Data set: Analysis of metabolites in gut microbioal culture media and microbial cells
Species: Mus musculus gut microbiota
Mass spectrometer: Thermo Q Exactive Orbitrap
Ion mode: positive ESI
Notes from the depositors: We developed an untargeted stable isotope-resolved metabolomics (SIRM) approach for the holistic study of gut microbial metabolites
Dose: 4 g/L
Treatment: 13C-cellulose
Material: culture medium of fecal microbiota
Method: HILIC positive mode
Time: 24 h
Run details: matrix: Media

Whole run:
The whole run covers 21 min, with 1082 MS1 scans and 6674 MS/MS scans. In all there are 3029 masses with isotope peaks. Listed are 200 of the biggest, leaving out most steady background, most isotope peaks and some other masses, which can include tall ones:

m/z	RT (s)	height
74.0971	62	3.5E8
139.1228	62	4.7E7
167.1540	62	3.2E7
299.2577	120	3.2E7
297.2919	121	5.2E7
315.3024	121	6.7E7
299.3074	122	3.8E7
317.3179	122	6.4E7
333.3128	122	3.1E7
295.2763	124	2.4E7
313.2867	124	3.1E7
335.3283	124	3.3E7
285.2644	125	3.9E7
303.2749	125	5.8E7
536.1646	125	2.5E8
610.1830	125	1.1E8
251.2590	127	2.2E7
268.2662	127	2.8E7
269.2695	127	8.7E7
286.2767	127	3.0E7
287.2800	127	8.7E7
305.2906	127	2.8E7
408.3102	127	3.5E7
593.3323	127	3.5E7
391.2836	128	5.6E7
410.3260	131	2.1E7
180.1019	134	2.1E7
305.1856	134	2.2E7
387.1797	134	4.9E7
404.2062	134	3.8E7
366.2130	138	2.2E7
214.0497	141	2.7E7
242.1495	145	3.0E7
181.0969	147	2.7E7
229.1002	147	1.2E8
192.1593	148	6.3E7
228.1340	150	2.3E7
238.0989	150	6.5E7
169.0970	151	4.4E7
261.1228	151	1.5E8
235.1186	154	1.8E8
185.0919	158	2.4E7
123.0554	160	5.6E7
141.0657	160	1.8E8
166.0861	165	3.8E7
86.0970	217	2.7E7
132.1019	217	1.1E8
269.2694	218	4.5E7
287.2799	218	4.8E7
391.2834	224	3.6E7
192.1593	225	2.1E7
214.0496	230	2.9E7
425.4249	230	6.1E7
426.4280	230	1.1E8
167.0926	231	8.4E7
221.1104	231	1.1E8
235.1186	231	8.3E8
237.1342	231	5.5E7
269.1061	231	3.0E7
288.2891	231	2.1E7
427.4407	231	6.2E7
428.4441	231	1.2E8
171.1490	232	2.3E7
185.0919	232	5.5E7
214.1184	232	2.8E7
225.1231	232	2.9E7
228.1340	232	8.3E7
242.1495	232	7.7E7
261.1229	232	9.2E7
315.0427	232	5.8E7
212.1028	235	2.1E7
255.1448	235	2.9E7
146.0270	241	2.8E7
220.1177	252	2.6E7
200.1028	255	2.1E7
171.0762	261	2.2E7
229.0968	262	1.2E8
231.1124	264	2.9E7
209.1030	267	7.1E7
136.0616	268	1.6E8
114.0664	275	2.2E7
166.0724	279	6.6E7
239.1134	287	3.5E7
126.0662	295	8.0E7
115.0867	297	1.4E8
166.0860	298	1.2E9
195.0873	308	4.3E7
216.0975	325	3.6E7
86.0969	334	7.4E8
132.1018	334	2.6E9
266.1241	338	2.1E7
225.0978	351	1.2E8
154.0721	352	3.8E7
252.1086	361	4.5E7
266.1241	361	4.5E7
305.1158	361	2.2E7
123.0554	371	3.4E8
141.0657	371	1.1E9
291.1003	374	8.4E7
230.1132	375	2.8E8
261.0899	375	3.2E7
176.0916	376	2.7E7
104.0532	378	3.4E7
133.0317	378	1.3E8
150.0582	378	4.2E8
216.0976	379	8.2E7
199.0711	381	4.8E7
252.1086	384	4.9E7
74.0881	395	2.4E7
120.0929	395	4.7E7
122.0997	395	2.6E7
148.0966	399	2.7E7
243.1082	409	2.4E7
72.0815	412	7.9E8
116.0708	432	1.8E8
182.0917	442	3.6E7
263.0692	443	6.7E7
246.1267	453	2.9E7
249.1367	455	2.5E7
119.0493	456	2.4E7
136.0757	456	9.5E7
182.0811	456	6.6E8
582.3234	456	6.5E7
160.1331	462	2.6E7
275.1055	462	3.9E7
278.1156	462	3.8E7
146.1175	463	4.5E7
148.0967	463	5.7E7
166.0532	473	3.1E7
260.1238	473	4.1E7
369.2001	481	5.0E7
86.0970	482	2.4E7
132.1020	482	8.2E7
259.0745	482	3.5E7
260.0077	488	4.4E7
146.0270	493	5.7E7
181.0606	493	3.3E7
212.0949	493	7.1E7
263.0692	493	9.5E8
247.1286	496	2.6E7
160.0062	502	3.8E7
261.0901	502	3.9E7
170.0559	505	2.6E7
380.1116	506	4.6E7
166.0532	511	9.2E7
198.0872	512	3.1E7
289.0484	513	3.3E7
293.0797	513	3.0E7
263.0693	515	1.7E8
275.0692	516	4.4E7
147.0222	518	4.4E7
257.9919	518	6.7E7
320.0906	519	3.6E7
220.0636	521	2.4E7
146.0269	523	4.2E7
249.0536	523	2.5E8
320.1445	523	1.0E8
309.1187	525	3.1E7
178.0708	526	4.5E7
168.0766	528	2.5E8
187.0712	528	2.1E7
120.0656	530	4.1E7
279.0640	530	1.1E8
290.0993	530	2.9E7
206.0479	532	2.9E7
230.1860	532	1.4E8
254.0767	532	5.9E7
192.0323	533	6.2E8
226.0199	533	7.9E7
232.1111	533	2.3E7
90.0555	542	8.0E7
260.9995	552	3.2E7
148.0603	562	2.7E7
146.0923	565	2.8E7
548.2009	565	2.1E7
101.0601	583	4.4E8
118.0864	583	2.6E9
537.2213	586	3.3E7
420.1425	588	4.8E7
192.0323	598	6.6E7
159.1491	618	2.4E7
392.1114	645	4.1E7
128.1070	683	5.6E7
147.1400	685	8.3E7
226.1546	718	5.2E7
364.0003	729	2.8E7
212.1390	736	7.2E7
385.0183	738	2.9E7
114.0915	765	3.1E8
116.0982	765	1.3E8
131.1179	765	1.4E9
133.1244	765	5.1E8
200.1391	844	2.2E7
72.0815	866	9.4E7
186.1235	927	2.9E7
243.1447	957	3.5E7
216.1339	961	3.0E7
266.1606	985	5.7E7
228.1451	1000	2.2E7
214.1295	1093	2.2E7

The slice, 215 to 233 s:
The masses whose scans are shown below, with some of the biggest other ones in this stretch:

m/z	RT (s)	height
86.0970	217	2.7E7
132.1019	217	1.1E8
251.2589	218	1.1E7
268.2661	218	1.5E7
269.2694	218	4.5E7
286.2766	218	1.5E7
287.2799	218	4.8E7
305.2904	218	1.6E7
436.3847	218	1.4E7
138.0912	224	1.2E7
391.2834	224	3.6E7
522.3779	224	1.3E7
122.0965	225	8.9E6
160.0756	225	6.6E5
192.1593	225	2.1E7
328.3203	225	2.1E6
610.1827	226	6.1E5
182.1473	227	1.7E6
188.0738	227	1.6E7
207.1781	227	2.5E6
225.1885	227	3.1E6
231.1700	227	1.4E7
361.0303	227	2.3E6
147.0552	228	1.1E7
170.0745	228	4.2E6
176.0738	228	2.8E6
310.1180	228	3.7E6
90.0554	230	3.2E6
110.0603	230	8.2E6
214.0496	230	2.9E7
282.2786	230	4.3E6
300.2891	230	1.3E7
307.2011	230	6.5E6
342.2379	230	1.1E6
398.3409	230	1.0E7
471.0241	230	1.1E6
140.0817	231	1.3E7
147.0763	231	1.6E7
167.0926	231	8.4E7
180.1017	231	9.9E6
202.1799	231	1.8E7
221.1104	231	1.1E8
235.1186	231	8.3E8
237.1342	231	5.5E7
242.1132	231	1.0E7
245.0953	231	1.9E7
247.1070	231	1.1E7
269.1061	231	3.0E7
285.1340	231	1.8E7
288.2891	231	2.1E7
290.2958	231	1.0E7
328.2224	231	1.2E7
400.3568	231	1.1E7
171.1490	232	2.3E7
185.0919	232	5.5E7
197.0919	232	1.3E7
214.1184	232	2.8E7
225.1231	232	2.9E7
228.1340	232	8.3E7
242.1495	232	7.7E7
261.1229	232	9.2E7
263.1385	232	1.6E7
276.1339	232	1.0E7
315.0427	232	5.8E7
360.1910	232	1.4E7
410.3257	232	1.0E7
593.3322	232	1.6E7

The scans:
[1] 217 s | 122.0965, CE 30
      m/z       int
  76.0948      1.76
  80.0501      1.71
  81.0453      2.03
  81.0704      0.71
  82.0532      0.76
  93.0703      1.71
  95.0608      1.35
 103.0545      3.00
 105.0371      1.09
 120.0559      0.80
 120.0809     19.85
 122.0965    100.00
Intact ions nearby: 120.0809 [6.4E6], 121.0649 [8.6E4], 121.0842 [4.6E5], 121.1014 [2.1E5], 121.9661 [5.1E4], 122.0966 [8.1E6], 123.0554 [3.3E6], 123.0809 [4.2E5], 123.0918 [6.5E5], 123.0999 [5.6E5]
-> Ion formula C8H12N+; adduct and structure open.

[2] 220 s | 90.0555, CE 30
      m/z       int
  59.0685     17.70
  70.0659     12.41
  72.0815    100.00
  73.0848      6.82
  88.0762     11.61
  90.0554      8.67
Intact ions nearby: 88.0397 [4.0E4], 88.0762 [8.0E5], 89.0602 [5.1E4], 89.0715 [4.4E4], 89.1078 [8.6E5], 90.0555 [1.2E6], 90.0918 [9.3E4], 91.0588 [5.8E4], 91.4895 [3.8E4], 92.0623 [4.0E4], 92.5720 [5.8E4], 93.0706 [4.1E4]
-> Best ion formula, uncertain: C3H8NO2+. A better scan would help confirm this. Some main peaks are unassigned, so the spectrum may be mixed.

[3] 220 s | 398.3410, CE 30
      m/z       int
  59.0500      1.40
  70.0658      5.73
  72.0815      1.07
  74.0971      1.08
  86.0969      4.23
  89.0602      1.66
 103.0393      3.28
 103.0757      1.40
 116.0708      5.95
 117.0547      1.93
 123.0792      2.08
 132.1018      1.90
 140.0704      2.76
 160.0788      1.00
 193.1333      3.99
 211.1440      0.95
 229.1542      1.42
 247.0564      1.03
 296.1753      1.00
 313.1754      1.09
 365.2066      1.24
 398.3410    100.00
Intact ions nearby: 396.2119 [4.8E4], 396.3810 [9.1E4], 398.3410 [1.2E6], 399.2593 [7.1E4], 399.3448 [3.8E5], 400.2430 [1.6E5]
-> Best ion formula, uncertain: C27H44NO+. This spectrum alone may not be enough to confirm it.

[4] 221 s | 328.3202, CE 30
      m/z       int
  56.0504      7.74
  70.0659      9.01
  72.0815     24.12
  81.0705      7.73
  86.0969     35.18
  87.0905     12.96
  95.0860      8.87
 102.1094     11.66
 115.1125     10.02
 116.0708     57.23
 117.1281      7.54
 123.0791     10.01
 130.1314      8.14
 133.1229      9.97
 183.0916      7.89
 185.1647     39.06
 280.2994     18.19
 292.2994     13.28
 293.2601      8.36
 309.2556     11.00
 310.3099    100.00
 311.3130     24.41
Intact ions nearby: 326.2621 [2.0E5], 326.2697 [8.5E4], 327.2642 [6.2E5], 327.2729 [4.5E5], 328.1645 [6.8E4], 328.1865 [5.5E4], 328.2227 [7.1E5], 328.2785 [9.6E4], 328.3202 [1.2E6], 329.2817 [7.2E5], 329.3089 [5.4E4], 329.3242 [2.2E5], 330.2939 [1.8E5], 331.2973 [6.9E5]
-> Best ion formula, uncertain: C20H42NO2+.
Peak assignments:
56.0504 C3H6N+
70.0659 C4H8N+
72.0815 C4H10N+
81.0705 C6H9+
86.0969 C5H12N+
95.0860 C7H11+
115.1125 C7H15O+
116.0708 C5H10NO2+
117.1281 C7H17O+
133.1229 C7H17O2+
280.2994 C19H38N+
292.2994 C20H38N+
310.3099 C20H40NO+
Ranked candidates for C20H41NO2 [M+H]+:
13% N,N-Dimethylsphingosine, CCCCCCCCCCCCCC=CC(O)C(CO)N(C)C
87% none of these

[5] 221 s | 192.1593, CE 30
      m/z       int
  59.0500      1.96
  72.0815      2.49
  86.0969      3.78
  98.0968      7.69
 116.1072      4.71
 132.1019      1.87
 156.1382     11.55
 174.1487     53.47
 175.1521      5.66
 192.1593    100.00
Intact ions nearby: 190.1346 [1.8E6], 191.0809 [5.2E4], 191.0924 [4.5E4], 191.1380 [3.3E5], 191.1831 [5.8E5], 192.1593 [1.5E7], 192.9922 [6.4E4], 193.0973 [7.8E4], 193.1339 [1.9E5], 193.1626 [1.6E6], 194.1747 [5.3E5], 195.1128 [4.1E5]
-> Likely formula C9H21NO3 ([M+H]+, ion C9H22NO3+).
Peak assignments:
72.0815 C4H10N+
86.0969 C5H12N+
98.0968 C6H12N+
116.1072 C6H14NO+
156.1382 C9H18NO+
174.1487 C9H20NO2+
192.1593 C9H22NO3+ (precursor)
Ranked candidates for C9H21NO3 [M+H]+:
12% Triisopropanolamine, CC(O)CN(CC(C)O)CC(C)O
88% none of these

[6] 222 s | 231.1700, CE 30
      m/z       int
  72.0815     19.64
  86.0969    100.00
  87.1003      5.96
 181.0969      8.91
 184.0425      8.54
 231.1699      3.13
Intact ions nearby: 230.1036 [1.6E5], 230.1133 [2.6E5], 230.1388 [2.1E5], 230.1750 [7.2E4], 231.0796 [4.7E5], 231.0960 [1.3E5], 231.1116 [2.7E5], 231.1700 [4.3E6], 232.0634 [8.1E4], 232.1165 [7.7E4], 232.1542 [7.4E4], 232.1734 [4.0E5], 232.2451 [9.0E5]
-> [M+H]+ of C11H22N2O3; a weak lead is H-Ile-Val-OH, CCC(C)C(N)C(=O)NC(C(=O)O)C(C)C or something close to it.
Peak assignments:
72.0815 C4H10N+
86.0969 C5H12N+
231.1699 C11H23N2O3+ (precursor)
Ranked candidates for C11H22N2O3 [M+H]+:
36% H-Ile-Val-OH, CCC(C)C(N)C(=O)NC(C(=O)O)C(C)C
6% Leucylvaline, CC(C)CC(N)C(=O)NC(C(=O)O)C(C)C
58% none of these

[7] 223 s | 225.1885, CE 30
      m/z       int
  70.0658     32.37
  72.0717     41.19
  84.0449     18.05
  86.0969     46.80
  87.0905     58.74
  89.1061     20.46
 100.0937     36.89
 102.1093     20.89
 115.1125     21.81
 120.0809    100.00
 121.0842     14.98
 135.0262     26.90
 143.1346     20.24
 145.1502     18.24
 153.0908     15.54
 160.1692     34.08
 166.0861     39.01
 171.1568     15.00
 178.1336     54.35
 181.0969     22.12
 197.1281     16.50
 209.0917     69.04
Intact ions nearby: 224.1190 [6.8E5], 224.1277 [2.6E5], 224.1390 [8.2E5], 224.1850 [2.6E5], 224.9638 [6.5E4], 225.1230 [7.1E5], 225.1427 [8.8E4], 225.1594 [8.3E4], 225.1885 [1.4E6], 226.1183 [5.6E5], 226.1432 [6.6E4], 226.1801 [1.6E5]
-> Neutral losses: 3 H2O to 171.1568. No formula scored well. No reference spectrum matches.

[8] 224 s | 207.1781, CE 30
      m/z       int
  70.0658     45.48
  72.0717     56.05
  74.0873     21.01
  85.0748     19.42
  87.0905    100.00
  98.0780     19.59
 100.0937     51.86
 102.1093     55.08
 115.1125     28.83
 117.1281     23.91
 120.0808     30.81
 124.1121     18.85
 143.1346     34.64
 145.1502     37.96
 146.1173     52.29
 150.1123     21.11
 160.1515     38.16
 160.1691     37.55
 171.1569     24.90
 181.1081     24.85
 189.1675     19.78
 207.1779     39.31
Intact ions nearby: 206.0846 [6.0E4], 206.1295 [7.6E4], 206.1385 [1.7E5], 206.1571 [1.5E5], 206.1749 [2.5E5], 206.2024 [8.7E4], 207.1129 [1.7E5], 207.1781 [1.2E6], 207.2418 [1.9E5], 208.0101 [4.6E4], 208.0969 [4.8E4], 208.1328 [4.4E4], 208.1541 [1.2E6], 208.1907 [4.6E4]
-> Neutral losses: H2O to 189.1675, 2 H2O to 171.1569. Low-mass fragments fit 117.1281 C7H17O+. No formula scored well. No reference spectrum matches.

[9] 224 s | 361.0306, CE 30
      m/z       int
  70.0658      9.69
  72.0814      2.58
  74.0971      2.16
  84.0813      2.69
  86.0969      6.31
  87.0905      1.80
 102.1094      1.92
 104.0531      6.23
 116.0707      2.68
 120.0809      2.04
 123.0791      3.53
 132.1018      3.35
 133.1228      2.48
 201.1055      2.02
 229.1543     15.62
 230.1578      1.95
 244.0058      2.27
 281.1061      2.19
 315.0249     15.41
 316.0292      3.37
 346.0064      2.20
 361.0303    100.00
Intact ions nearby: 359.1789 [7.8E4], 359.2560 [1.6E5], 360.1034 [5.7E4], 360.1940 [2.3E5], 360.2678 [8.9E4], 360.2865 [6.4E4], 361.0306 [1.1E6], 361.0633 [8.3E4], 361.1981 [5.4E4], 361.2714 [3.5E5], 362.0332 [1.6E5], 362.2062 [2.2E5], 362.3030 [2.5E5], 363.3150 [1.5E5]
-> Neutral losses: CH2O2 to 315.0249. Low-mass fragments fit 133.1228 C7H17O2+, 120.0809 C8H10N+, 116.0707 C5H10NO2+, 86.0969 C5H12N+, 84.0813 C5H10N+, 74.0971 C4H12N+, 72.0814 C4H10N+, 70.0658 C4H8N+. Often a marker: 86.0969 (leucine or isoleucine immonium), 84.0813 (lysine or pipecolate immonium), 70.0658 (proline immonium); isomers are possible. No formula scored well. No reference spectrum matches.

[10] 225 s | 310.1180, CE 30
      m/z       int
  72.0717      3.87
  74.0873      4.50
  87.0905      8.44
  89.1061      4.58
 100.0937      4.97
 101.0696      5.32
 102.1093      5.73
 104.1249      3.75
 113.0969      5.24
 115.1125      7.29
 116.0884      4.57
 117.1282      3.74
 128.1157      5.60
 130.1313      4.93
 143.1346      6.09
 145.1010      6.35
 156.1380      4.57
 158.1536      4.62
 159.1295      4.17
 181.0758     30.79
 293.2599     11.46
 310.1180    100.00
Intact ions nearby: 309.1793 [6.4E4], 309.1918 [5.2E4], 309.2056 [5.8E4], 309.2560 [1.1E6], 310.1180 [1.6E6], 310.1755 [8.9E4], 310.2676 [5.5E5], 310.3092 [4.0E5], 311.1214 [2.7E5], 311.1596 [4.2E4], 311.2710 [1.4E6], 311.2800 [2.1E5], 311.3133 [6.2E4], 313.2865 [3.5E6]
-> Neutral losses: C5H7NO3 to 181.0758. Low-mass fragments fit 145.1010 C11H13+, 117.1282 C7H17O+, 115.1125 C7H15O+, 113.0969 C7H13O+. No formula scored well. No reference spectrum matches.

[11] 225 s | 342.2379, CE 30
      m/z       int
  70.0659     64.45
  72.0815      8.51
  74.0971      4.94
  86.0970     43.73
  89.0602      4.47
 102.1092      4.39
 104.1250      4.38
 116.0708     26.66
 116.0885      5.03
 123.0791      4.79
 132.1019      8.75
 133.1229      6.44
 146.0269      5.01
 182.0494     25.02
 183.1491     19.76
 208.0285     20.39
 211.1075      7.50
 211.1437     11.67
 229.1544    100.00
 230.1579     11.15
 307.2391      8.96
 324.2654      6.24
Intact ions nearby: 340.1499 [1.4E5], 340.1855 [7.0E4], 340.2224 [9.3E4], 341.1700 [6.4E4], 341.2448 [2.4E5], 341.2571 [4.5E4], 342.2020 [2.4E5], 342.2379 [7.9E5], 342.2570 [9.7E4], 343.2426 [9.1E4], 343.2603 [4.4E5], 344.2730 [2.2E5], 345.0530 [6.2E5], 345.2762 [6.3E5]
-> Likely formula C17H31N3O4 ([M+H]+, ion C17H32N3O4+). Likely class: Carboxylic acids and derivatives.
Peak assignments:
70.0659 C4H8N+
72.0815 C4H10N+
74.0971 C4H12N+
86.0970 C5H12N+
116.0708 C5H10NO2+
132.1019 C6H14NO2+
133.1229 C7H17O2+
183.1491 C10H19N2O+
211.1075 C10H15N2O3+
211.1437 C11H19N2O2+
229.1544 C11H21N2O3+
Ranked candidates for C17H31N3O4 [M+H]+:
13% diprotin A, CCC(C)C(N)C(=O)N1CCCC1C(=O)NC(C(=O)O)C(C)CC
5% Ile-Leu-Pro, CCC(C)C(N)C(=O)NC(CC(C)C)C(=O)N1CCCC1C(=O)O
4% Ile-Ile-Pro, CCC(C)C(N)C(=O)NC(C(=O)N1CCCC1C(=O)O)C(C)CC
78% none of these

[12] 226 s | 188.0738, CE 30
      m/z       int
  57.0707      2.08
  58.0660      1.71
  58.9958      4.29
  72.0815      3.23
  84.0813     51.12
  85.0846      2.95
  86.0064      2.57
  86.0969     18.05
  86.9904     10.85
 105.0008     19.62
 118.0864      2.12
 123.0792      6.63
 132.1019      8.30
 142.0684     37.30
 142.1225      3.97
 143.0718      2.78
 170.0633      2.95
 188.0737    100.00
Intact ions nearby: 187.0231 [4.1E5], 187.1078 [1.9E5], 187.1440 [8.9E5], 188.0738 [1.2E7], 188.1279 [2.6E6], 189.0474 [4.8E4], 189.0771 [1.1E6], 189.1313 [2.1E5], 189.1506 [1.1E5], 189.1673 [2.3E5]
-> Ion formula C8H14NO2S+; adduct and structure open. Likely class: Carboxylic acids and derivatives.
Peak assignments:
57.0707 C4H9+
58.9958 C2H3S+
72.0815 C4H10N+
84.0813 C5H10N+
86.0064 C3H4NS+
86.0969 C5H12N+
86.9904 C3H3OS+
105.0008 C3H5O2S+
118.0864 C5H12NO2+
142.0684 C7H12NS+
170.0633 C8H12NOS+
188.0737 C8H14NO2S+ (precursor)

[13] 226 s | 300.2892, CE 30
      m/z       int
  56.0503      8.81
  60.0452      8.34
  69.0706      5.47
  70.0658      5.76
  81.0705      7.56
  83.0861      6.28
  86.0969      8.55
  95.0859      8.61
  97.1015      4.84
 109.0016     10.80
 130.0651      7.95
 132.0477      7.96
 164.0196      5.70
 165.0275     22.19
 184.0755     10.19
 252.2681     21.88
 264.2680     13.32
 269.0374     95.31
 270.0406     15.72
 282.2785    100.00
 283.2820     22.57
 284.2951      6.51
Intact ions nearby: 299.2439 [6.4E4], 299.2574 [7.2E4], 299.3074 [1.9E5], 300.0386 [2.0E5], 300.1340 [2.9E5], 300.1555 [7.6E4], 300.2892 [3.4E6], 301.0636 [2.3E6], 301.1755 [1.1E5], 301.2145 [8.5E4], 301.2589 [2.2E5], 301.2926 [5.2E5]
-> Ion formula C18H38NO2+; adduct and structure open. Some main peaks are unassigned, so the spectrum may be mixed.

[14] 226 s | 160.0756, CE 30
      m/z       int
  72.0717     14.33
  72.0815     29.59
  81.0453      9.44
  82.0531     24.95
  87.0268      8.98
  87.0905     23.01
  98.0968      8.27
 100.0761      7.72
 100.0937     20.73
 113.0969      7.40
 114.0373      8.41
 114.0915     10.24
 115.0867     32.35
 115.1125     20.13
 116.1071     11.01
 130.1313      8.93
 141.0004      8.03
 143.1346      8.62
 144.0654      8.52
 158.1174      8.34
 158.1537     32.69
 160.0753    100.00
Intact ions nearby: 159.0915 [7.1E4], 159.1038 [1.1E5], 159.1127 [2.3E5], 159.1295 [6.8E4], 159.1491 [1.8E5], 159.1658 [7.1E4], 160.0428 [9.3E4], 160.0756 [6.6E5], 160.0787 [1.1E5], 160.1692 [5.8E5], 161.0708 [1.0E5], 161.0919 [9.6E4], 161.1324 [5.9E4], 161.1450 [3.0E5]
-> Best ion formula, uncertain: C10H10NO+. The spectrum may be mixed.

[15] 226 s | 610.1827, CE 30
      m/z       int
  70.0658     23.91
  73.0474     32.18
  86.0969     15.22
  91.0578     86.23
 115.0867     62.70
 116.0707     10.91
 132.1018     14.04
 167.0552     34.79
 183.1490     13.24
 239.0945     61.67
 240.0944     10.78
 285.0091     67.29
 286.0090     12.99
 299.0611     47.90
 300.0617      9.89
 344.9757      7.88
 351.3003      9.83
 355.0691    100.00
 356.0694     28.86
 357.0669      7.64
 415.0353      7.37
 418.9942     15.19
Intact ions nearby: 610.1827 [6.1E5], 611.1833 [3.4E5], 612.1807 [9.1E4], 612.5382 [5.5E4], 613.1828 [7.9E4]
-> Reads as siloxane background ion. A better scan would help confirm this.

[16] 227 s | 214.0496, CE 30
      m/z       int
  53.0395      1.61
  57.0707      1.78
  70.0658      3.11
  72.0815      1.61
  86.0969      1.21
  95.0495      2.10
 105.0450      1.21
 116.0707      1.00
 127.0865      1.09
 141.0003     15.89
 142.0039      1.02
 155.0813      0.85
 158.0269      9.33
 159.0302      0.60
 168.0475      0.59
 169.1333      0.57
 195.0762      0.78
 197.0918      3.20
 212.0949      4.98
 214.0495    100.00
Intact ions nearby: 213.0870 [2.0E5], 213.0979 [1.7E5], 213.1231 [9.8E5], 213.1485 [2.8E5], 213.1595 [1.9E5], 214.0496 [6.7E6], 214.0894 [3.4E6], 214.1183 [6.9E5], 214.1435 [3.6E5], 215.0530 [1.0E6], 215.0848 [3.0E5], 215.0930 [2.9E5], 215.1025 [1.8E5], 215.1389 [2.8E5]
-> Low-mass fragments fit 116.0707 C5H10NO2+, 105.0450 C6H5N2+, 95.0495 C6H7O+, 72.0815 C4H10N+, 70.0658 C4H8N+, 57.0707 C4H9+, 53.0395 C4H5+. Often a marker: 70.0658 (proline immonium); isomers are possible. No formula scored well. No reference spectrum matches.

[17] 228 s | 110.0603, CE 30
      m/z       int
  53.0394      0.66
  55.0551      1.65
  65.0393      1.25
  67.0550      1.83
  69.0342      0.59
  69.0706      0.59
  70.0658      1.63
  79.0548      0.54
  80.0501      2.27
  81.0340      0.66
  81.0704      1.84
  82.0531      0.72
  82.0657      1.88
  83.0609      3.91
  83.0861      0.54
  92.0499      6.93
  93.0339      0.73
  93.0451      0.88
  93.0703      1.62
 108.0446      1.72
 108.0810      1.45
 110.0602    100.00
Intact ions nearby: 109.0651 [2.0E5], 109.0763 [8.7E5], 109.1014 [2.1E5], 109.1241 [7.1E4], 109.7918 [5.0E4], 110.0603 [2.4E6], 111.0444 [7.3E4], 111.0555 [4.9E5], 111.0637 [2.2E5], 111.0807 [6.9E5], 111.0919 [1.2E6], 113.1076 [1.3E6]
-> Likely formula C6H7NO ([M+H]+, ion C6H8NO+).
Peak assignments:
53.0394 C4H5+
55.0551 C4H7+
65.0393 C5H5+
67.0550 C5H7+
69.0342 C4H5O+
80.0501 C5H6N+
81.0340 C5H5O+
82.0657 C5H8N+
92.0499 C6H6N+
93.0339 C6H5O+
110.0602 C6H8NO+ (precursor)

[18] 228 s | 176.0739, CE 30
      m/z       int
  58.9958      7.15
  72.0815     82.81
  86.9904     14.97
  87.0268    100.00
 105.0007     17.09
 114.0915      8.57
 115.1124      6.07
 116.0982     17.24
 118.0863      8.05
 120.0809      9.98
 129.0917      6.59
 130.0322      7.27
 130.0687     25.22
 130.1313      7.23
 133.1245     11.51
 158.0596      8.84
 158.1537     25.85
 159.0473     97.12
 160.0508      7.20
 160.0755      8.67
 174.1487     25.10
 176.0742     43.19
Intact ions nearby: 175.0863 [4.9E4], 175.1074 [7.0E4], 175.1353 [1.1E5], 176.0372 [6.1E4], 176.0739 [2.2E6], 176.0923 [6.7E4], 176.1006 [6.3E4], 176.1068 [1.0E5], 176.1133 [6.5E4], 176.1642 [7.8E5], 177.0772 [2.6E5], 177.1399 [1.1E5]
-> Likely formula C7H13NO2S ([M+H]+, ion C7H14NO2S+). Likely class: Carboxylic acids and derivatives.
Peak assignments:
58.9958 C2H3S+
72.0815 C4H10N+
86.9904 C3H3OS+
87.0268 C4H7S+
105.0007 C3H5O2S+
114.0915 C6H12NO+
118.0863 C5H12NO2+
129.0917 C7H13O2+
130.0322 C5H8NOS+
130.0687 C6H12NS+
159.0473 C7H11O2S+
176.0742 C7H14NO2S+ (precursor)

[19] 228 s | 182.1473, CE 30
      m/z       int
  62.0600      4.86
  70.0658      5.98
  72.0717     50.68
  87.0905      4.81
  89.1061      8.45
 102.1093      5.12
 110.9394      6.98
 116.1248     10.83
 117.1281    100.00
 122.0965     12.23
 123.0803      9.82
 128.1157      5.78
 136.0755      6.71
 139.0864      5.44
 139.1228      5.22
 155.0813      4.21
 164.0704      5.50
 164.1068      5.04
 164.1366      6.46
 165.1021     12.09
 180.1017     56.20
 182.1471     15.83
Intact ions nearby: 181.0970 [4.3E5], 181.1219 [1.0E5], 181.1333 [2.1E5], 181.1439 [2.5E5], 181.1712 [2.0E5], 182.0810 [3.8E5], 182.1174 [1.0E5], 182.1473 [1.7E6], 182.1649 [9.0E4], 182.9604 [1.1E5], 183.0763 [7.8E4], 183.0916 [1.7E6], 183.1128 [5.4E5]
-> No formula scored well. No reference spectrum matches.

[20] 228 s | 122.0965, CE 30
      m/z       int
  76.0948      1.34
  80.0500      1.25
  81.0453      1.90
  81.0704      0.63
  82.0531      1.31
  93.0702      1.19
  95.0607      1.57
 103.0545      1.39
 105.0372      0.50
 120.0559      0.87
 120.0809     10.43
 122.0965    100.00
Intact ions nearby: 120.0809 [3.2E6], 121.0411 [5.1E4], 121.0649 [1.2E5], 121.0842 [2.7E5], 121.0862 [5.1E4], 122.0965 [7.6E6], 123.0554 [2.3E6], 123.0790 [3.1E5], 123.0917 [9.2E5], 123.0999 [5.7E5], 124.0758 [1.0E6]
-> Likely formula C8H11N ([M+H]+, ion C8H12N+).

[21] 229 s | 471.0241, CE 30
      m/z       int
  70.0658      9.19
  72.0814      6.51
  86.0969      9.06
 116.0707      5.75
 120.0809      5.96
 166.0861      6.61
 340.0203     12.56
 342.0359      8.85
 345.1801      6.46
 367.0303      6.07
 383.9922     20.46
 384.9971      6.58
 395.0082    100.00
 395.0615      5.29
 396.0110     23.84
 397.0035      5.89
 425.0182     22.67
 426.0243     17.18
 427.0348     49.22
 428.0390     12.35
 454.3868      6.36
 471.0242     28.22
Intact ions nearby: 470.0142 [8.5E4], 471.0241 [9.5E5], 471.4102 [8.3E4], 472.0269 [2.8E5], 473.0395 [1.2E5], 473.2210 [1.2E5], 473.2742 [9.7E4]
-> Neutral losses: CO2 to 427.0348, CH2O2 to 425.0182. Low-mass fragments fit 120.0809 C8H10N+, 116.0707 C5H10NO2+, 86.0969 C5H12N+, 72.0814 C4H10N+, 70.0658 C4H8N+. No formula scored well. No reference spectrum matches.

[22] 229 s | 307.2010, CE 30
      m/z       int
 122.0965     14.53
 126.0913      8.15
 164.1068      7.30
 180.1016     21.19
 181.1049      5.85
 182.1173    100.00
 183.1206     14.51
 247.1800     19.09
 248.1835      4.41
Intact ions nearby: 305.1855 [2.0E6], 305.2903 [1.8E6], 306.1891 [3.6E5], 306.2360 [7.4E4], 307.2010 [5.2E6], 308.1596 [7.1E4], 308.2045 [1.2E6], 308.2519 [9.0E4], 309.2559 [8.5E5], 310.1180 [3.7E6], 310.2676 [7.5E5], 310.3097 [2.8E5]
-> Likely formula C17H26N2O3 ([M+H]+, ion C17H27N2O3+).
Peak assignments:
122.0965 C8H12N+
126.0913 C7H12NO+
164.1068 C10H14NO+
180.1016 C10H14NO2+
182.1173 C10H16NO2+
247.1800 C15H23N2O+

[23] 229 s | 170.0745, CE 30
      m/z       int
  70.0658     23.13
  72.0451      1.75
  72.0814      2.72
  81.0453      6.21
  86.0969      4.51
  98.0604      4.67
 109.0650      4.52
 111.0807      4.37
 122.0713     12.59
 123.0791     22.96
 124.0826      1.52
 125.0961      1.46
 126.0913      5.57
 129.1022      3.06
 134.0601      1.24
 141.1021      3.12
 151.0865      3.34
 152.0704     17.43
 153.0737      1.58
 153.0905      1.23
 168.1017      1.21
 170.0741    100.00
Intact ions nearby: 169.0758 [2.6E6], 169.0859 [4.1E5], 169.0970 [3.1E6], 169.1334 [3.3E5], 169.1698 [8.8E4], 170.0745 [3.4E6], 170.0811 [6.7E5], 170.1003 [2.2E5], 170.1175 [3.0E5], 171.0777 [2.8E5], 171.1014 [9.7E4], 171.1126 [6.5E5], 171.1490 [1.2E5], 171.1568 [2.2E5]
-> Tentatively 2-methyl-5-(methylsulfanylmethyl)pyrimidin-4-amine, CSCc1cnc(C)nc1N (C7H11N3S, [M+H]+).
Peak assignments:
70.0658 C4H8N+
72.0814 C4H10N+
81.0453 C4H5N2+
122.0713 C6H8N3+
123.0791 C6H9N3+•
170.0741 C7H12N3S+ (precursor)
Ranked candidates for C7H11N3S [M+H]+:
51% 2-methyl-5-(methylsulfanylmethyl)pyrimidin-4-amine, CSCc1cnc(C)nc1N
49% none of these

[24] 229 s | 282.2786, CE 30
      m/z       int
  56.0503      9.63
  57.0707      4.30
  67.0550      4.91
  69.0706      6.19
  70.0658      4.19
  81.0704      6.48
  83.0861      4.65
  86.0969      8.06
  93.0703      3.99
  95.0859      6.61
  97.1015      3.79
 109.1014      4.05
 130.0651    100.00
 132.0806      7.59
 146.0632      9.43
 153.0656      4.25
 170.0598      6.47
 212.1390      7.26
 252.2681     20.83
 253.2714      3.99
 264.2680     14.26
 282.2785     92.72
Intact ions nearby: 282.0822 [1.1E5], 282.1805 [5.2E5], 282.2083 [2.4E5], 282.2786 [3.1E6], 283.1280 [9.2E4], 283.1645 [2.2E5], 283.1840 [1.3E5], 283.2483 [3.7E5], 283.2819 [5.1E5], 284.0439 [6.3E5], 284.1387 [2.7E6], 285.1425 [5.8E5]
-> Ion formula C18H36NO+; adduct and structure open.

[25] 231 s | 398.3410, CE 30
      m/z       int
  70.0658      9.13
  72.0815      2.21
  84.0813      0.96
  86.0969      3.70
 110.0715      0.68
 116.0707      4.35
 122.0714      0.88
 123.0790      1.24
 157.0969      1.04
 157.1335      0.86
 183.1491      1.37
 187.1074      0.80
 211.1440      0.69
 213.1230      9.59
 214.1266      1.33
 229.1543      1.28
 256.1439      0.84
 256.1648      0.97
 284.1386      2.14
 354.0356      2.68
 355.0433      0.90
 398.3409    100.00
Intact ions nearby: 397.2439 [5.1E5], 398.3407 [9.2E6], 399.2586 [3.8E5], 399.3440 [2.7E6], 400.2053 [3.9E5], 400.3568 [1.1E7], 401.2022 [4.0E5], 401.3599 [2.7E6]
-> Best ion formula, uncertain: C27H44NO+. This spectrum alone may not be enough to confirm it.

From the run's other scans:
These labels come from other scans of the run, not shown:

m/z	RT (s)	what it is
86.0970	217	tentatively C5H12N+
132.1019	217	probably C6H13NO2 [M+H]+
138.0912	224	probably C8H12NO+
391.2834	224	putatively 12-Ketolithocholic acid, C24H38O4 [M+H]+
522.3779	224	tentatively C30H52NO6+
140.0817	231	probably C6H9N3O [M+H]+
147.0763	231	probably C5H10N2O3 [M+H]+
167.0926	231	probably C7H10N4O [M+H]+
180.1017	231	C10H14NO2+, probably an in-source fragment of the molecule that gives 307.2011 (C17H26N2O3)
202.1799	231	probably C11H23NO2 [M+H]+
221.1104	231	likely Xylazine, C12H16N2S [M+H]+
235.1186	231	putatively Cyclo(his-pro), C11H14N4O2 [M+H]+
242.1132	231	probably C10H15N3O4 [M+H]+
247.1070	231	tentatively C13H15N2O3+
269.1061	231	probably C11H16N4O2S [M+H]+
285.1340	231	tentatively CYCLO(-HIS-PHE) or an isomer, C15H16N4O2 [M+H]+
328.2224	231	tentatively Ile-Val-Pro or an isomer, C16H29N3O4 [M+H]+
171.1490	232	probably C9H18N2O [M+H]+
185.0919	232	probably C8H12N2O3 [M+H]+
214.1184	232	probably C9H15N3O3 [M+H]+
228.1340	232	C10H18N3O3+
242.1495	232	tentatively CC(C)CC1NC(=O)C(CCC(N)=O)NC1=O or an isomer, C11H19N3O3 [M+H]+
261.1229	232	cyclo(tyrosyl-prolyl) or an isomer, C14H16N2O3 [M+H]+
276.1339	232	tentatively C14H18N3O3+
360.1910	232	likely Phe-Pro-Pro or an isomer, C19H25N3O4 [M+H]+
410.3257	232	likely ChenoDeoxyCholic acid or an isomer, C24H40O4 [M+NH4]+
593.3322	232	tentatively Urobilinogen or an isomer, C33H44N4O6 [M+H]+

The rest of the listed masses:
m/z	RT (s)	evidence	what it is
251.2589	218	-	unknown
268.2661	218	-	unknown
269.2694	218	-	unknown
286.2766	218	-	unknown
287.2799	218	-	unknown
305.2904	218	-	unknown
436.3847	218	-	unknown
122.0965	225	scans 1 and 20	probably C8H11N [M+H]+
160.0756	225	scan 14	tentatively C10H10NO+ (the spectrum may be mixed)
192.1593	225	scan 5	probably C9H21NO3 [M+H]+
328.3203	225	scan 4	tentatively C20H42NO2+
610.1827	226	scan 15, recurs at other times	probably a siloxane background ion (perhaps background, or a peak's tail)
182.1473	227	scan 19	unknown
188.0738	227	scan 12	C8H14NO2S+
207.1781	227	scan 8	unknown
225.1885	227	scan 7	unknown
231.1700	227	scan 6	tentatively H-Ile-Val-OH or an isomer, C11H22N2O3 [M+H]+
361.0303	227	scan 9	unknown
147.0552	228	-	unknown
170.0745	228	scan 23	tentatively 2-methyl-5-(methylsulfanylmethyl)pyrimidin-4-amine, C7H11N3S [M+H]+
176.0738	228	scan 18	probably C7H13NO2S [M+H]+
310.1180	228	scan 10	unknown
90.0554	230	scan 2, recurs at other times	tentatively C3H8NO2+ (the spectrum may be mixed) (perhaps background, or a peak's tail)
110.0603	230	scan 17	probably C6H7NO [M+H]+
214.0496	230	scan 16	unknown
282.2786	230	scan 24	probably C18H36NO+
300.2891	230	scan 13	probably C18H38NO2+ (the spectrum may be mixed)
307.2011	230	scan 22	probably C17H26N2O3 [M+H]+
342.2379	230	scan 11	probably C17H31N3O4 [M+H]+
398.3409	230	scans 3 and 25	tentatively C27H44NO+
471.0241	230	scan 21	unknown
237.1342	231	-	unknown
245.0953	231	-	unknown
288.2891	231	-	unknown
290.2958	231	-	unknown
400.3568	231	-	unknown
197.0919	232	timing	probably [M+H-NH3]+ of the molecule that gives 214.1184 (C9H15N3O3)
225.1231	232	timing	probably [M+H-NH3]+ of the molecule that gives 242.1495 (tentatively CC(C)CC1NC(=O)C(CCC(N)=O)NC1=O or an isomer)
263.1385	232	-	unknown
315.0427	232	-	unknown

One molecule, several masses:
- At 230 s, 2 masses probably come from one molecule, C17H26N2O3: 307.2011 [M+H]+ and 180.1017 fragment.
- At 232 s, 2 masses probably come from one molecule, tentatively CC(C)CC1NC(=O)C(CCC(N)=O)NC1=O or an isomer (C11H19N3O3): 242.1495 [M+H]+ and 225.1231 [M+H-NH3]+.
- At 232 s, 2 masses probably come from one molecule, C9H15N3O3: 214.1184 [M+H]+ and 197.0919 [M+H-NH3]+.